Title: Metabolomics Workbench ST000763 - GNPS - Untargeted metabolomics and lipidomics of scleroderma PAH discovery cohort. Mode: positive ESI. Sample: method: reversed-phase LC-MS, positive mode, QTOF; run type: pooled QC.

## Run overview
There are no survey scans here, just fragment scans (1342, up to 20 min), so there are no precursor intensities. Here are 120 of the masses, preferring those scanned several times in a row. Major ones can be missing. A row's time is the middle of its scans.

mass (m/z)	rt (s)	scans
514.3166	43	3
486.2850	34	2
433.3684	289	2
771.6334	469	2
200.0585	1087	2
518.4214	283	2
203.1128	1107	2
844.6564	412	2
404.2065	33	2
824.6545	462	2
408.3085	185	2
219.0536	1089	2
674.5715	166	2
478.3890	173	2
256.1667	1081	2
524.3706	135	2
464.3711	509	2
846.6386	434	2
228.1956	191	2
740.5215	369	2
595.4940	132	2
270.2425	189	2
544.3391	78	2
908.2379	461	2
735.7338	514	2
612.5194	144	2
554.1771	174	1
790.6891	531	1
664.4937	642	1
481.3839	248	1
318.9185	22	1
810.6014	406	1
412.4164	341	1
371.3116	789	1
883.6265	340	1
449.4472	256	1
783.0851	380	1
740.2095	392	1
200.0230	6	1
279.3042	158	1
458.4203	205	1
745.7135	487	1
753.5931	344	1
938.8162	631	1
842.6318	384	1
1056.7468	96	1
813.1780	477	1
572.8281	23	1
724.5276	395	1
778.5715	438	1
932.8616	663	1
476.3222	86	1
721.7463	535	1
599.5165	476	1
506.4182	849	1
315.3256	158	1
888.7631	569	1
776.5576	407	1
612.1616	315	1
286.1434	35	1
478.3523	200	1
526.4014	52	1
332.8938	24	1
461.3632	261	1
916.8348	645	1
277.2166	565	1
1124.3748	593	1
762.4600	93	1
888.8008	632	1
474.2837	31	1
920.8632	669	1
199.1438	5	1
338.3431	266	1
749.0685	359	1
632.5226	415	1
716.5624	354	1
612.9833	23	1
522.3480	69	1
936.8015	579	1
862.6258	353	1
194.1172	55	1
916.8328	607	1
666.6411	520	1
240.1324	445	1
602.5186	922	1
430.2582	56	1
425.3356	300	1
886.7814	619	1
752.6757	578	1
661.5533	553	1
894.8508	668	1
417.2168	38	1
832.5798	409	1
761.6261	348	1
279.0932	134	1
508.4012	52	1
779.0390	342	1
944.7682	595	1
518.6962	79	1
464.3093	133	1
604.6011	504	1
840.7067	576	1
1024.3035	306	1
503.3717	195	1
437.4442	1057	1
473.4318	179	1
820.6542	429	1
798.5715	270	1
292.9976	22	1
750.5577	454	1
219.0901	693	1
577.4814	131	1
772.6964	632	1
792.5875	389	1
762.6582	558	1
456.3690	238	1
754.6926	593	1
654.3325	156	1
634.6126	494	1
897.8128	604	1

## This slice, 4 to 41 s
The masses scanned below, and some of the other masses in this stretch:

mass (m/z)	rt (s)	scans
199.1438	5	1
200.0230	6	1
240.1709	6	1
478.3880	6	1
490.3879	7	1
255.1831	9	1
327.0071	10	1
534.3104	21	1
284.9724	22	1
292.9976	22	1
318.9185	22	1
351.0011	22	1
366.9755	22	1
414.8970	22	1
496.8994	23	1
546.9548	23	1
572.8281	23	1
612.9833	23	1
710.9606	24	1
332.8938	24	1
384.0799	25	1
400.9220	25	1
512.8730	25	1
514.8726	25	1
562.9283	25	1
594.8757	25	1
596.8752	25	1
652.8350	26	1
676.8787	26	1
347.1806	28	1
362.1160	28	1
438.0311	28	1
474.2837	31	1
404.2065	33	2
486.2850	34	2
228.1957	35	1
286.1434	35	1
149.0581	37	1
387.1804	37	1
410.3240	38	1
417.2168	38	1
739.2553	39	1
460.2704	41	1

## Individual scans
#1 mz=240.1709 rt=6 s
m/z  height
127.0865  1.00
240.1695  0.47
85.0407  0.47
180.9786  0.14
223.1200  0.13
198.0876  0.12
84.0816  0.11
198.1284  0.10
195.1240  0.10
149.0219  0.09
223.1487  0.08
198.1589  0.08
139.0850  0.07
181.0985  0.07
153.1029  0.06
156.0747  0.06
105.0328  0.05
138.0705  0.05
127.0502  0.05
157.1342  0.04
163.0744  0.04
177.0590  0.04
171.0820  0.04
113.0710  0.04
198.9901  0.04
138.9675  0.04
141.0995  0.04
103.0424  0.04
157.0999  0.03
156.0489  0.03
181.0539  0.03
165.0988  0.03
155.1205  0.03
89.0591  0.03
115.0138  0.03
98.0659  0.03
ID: Low-mass fragments fit 153.1029 C8H13N2O+, 84.0816 C5H10N+.

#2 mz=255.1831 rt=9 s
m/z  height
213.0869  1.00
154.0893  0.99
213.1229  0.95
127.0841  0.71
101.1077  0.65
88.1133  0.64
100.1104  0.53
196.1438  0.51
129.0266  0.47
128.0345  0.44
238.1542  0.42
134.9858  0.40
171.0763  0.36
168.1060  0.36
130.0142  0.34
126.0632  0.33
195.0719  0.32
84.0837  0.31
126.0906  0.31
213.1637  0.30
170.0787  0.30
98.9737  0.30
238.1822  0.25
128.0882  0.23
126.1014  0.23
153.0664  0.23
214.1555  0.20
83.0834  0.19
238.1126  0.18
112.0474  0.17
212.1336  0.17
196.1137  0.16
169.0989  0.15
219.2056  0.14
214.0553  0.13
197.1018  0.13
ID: Losses from the precursor: HCl to 219.2056. Low-mass fragments fit 101.1077 C5H13N2+.

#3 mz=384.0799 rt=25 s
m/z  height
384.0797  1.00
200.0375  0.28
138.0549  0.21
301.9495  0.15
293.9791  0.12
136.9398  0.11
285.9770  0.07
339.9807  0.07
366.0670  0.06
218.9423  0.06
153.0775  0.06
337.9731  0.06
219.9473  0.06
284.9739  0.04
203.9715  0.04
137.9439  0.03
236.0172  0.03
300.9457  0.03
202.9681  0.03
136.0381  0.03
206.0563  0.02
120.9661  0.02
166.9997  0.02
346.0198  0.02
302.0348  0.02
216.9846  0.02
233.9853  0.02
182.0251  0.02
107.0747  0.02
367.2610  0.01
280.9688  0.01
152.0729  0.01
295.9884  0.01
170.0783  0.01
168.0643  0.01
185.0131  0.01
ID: Tentative composition C16H16F2N3O4S+. A better scan would help confirm this.

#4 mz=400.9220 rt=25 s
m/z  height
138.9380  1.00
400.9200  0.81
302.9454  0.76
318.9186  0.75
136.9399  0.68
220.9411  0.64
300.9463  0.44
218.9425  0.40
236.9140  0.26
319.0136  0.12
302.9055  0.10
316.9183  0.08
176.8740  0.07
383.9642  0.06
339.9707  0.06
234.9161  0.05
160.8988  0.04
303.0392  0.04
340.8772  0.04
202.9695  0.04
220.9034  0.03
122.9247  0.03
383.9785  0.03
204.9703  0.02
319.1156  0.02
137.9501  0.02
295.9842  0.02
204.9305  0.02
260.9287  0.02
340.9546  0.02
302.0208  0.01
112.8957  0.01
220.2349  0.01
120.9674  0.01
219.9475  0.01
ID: Likely inorganic or metal-containing ion. Confidence 0.80.

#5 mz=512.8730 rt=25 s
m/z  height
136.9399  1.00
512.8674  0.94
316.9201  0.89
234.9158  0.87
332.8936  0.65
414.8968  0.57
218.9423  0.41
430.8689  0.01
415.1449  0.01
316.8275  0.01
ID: Likely inorganic or metal-containing ion. Confidence 0.80.

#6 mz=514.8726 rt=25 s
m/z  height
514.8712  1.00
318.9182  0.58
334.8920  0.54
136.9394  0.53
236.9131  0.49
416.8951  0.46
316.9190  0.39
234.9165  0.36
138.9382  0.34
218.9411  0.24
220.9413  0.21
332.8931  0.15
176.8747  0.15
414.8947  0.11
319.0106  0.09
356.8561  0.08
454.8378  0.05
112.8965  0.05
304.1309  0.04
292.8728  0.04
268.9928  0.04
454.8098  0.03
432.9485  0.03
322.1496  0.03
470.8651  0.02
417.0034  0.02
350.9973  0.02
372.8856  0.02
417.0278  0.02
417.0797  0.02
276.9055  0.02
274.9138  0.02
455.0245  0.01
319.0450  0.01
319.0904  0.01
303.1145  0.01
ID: Likely inorganic or metal-containing ion. Confidence 0.80.

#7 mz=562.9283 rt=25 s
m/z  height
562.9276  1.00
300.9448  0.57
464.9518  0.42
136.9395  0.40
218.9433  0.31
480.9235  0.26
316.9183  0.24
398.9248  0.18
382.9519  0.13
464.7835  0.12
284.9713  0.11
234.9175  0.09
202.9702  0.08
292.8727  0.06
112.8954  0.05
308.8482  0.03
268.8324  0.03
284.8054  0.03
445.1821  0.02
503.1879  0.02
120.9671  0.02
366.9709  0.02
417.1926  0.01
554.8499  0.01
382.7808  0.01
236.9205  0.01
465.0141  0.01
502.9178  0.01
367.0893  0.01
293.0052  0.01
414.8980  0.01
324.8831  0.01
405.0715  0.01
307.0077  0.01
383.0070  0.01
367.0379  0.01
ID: Likely inorganic or metal-containing ion. Confidence 0.80.

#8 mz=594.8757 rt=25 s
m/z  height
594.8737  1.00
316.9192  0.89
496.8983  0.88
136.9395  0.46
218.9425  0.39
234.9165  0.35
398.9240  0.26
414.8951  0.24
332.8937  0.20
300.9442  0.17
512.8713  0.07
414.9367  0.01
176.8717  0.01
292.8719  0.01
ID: Likely inorganic or metal-containing ion. Confidence 0.80.

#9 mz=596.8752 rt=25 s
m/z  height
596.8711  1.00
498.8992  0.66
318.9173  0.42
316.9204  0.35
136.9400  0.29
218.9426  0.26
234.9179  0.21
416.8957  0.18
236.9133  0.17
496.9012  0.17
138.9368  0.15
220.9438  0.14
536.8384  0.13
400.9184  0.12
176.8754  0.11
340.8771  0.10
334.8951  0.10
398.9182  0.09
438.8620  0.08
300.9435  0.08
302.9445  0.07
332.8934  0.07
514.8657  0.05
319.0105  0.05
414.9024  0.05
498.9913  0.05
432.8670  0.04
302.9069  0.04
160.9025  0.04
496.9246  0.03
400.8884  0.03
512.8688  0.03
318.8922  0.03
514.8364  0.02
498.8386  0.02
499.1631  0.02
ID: Likely inorganic or metal-containing ion. Confidence 0.80.

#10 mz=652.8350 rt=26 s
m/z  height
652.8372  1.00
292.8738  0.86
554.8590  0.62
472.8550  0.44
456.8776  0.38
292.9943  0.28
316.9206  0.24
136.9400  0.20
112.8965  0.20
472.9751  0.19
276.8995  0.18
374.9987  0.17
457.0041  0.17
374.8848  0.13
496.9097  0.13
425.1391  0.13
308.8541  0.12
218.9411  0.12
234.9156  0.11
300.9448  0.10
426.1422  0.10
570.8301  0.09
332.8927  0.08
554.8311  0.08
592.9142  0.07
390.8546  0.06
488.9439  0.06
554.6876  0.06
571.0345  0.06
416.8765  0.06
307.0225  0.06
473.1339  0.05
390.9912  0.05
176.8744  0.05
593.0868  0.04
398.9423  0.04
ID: Likely inorganic or metal-containing ion. Confidence 0.80.

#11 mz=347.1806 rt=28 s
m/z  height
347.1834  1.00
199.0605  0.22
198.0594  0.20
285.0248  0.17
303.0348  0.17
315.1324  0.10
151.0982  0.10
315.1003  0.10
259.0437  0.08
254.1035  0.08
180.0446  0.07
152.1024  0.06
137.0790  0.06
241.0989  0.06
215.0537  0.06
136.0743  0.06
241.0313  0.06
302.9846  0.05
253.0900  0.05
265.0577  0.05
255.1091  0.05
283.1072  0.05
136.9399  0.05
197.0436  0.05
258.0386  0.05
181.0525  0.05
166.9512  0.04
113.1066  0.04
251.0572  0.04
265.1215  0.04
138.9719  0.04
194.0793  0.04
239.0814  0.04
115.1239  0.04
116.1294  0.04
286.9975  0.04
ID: Low-mass fragments fit 115.1239 C6H15N2+, 113.1066 C6H13N2+.

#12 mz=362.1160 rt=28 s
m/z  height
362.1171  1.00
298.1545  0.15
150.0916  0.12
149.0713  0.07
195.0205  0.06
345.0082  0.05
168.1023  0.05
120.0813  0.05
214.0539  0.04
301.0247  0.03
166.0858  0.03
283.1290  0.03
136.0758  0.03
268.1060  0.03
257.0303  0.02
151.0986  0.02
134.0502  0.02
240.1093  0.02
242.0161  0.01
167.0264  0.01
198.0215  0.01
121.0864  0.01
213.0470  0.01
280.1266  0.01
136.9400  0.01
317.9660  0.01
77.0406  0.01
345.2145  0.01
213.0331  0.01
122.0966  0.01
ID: [M+H]+ of C17H19N3O4S: Omeprazole sulfone, COc1ccc2nc(S(=O)(=O)Cc3ncc(C)c(OC)c3C)[nH]c2c1. Confidence 0.91. Likely class: Benzimidazoles.
Possible structures for C17H19N3O4S [M+H]+ (probability): Omeprazole sulfone, COc1ccc2nc(S(=O)(=O)Cc3ncc(C)c(OC)c3C)[nH]c2c1 91%; none of these 9%
Peak assignments: 362.1171 precursor; 298.1545 C17H20N3O2+ loss of O2S; 240.1093 C11H16N2O4+•; 214.0539 C9H12NO3S+ (piece *S(=O)(=O)Cc1ncc(C)c(OC)c1C); 213.0470 C12H9N2S+; 198.0215 C8H8NO3S+; 168.1023 C9H14NO2+; 167.0264 C7H7N2OS+; 166.0858 C9H12NO2+; 151.0986 C9H13NO+•; 150.0916 C9H12NO+ (piece *Cc1ncc(C)c(OC)c1C); 149.0713 C8H9N2O+ (piece *c1nc2ccc(OC)cc2[nH]1); 136.0758 C8H10NO+ (piece *c1ncc(C)c(OC)c1C); 120.0813 C8H10N+

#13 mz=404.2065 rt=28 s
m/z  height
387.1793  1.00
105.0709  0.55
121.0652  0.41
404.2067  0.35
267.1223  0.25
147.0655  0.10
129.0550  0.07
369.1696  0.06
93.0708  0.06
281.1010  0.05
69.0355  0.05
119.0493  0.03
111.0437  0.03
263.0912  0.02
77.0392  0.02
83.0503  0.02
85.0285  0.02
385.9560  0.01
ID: Ion C22H30NO6+, likely [M+NH4]+ of C22H26O6; structure open. Confidence 0.99.
Possible structures for C22H26O6 [M+NH4]+ (probability): Cc1ccc(C2OC3COC(c4ccc(C)cc4)OC3C(C(O)CO)O2)cc1 47%; Cc1cccc(C2OC3COC(c4cccc(C)c4)OC3C(C(O)CO)O2)c1 6%; Cc1ccccc1C1OC2COC(c3ccccc3C)OC2C(C(O)CO)O1 5%; Cc1ccc(C2OCC(C3OC(c4ccc(C)cc4)OC3C(O)CO)O2)cc1 4%; none of these 38%
Peak assignments: 404.2067 precursor; 387.1793 C22H27O6+ loss of NH3; 369.1696 C22H25O5+ loss of H2O + NH3; 281.1010 C14H17O6+; 267.1223 C14H19O5+; 147.0655 C6H11O4+; 129.0550 C6H9O3+; 121.0652 C8H9O+; 93.0708 C7H9+

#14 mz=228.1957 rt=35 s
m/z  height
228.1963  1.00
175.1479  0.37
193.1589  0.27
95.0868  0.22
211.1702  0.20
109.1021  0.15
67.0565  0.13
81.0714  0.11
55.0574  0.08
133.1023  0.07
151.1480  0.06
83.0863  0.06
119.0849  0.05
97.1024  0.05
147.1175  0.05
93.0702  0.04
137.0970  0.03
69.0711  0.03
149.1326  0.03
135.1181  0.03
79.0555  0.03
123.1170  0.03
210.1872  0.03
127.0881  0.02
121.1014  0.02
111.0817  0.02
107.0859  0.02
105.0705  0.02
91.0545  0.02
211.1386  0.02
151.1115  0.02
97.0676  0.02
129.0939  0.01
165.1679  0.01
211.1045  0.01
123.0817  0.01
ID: Ion formula C13H26NO2+; adduct and structure open. Confidence 1.00. Likely class: Fatty Acyls.
Peak assignments: 228.1963 precursor; 211.1702 C13H23O2+ loss of NH3; 193.1589 C13H21O+ loss of H2O + NH3; 175.1479 C13H19+ loss of 2 H2O + NH3; 151.1480 C11H19+ loss of C2H7NO2; 151.1115 C10H15O+; 149.1326 C11H17+; 147.1175 C11H15+; 123.1170 C9H15+; 121.1014 C9H13+; 119.0849 C9H11+; 109.1021 C8H13+; 107.0859 C8H11+; 105.0705 C8H9+; 93.0702 C7H9+; 91.0545 C7H7+; 83.0863 C6H11+

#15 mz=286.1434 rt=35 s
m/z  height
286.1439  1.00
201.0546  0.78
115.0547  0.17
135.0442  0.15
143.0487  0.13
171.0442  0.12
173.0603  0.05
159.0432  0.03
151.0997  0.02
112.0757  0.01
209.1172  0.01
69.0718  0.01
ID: [M+H]+, C17H19NO3, O=C(C=CC=Cc1ccc2c(c1)OCO2)N1CCCCC1, Piperine [level 2] Stereochemistry is not determined. Compound class: Alkaloids and derivatives.
Peak assignments: 286.1439 precursor; 201.0546 C12H9O3+ (piece *C(=O)C=CC=Cc1ccc2c(c1)OCO2); 173.0603 C11H9O2+ (piece *C=CC=Cc1ccc2c(c1)OCO2); 171.0442 C11H7O2+; 159.0432 C10H7O2+; 143.0487 C10H7O+; 135.0442 C8H7O2+; 115.0547 C9H7+

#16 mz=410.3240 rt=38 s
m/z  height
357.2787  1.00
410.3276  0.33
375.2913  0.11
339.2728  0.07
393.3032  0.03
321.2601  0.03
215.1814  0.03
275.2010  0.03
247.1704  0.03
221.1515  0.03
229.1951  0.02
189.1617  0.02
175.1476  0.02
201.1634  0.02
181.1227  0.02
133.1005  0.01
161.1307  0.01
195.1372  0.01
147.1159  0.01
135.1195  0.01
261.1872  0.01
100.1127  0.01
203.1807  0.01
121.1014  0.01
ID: ChenoDeoxyCholic acid, CC(CCC(=O)O)C1CCC2C3C(O)CC4CC(O)CCC4(C)C3CCC12C or a close isomer (C24H40O4, [M+NH4]+). Confidence 0.96. Likely class: Steroids and steroid derivatives.
Peak assignments: 410.3276 precursor; 375.2913 C24H39O3+ loss of H2O + NH3; 357.2787 C24H37O2+ loss of 2 H2O + NH3

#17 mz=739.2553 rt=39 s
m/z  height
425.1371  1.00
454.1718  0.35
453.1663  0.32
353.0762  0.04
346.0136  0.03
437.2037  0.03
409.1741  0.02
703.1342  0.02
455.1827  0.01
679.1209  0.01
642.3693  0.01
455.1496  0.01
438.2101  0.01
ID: Candidate ion formulas, none certain: C33H43N2O17+, score 0.13.

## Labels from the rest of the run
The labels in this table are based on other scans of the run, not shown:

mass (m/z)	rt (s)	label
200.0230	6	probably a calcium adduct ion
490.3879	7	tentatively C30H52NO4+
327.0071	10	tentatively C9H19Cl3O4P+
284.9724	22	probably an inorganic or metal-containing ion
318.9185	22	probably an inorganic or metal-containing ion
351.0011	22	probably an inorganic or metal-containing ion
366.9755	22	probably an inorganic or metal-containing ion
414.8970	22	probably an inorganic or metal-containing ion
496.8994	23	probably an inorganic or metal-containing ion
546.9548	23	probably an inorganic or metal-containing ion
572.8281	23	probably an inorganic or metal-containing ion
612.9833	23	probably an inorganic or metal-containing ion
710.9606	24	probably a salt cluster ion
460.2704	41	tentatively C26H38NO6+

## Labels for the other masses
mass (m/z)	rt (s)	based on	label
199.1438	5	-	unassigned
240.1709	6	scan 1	unassigned
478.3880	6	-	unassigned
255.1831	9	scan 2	unassigned
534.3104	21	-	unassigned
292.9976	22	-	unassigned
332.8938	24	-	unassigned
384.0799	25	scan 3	tentatively C16H16F2N3O4S+
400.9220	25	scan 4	probably an inorganic or metal-containing ion
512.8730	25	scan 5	probably an inorganic or metal-containing ion
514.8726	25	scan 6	probably an inorganic or metal-containing ion
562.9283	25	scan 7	probably an inorganic or metal-containing ion
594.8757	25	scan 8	probably an inorganic or metal-containing ion
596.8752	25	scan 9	probably an inorganic or metal-containing ion
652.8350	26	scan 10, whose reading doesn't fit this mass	unassigned
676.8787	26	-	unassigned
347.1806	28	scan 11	unassigned
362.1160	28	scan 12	Omeprazole sulfone, C17H19N3O4S [M+H]+
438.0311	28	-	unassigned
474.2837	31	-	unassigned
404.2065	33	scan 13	probably C22H26O6 [M+NH4]+
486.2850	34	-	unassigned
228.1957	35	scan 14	C13H26NO2+
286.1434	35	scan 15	putatively Piperine, C17H19NO3 [M+H]+
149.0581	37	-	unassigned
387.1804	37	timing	probably [M+H]+ of the molecule that gives 404.2065 (C22H26O6)
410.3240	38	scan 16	ChenoDeoxyCholic acid or an isomer, C24H40O4 [M+NH4]+
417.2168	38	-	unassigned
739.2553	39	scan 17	unassigned

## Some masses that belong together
- At 33 s, 2 masses probably come from one molecule, C22H26O6: 404.2065 [M+NH4]+ and 387.1804 [M+H]+.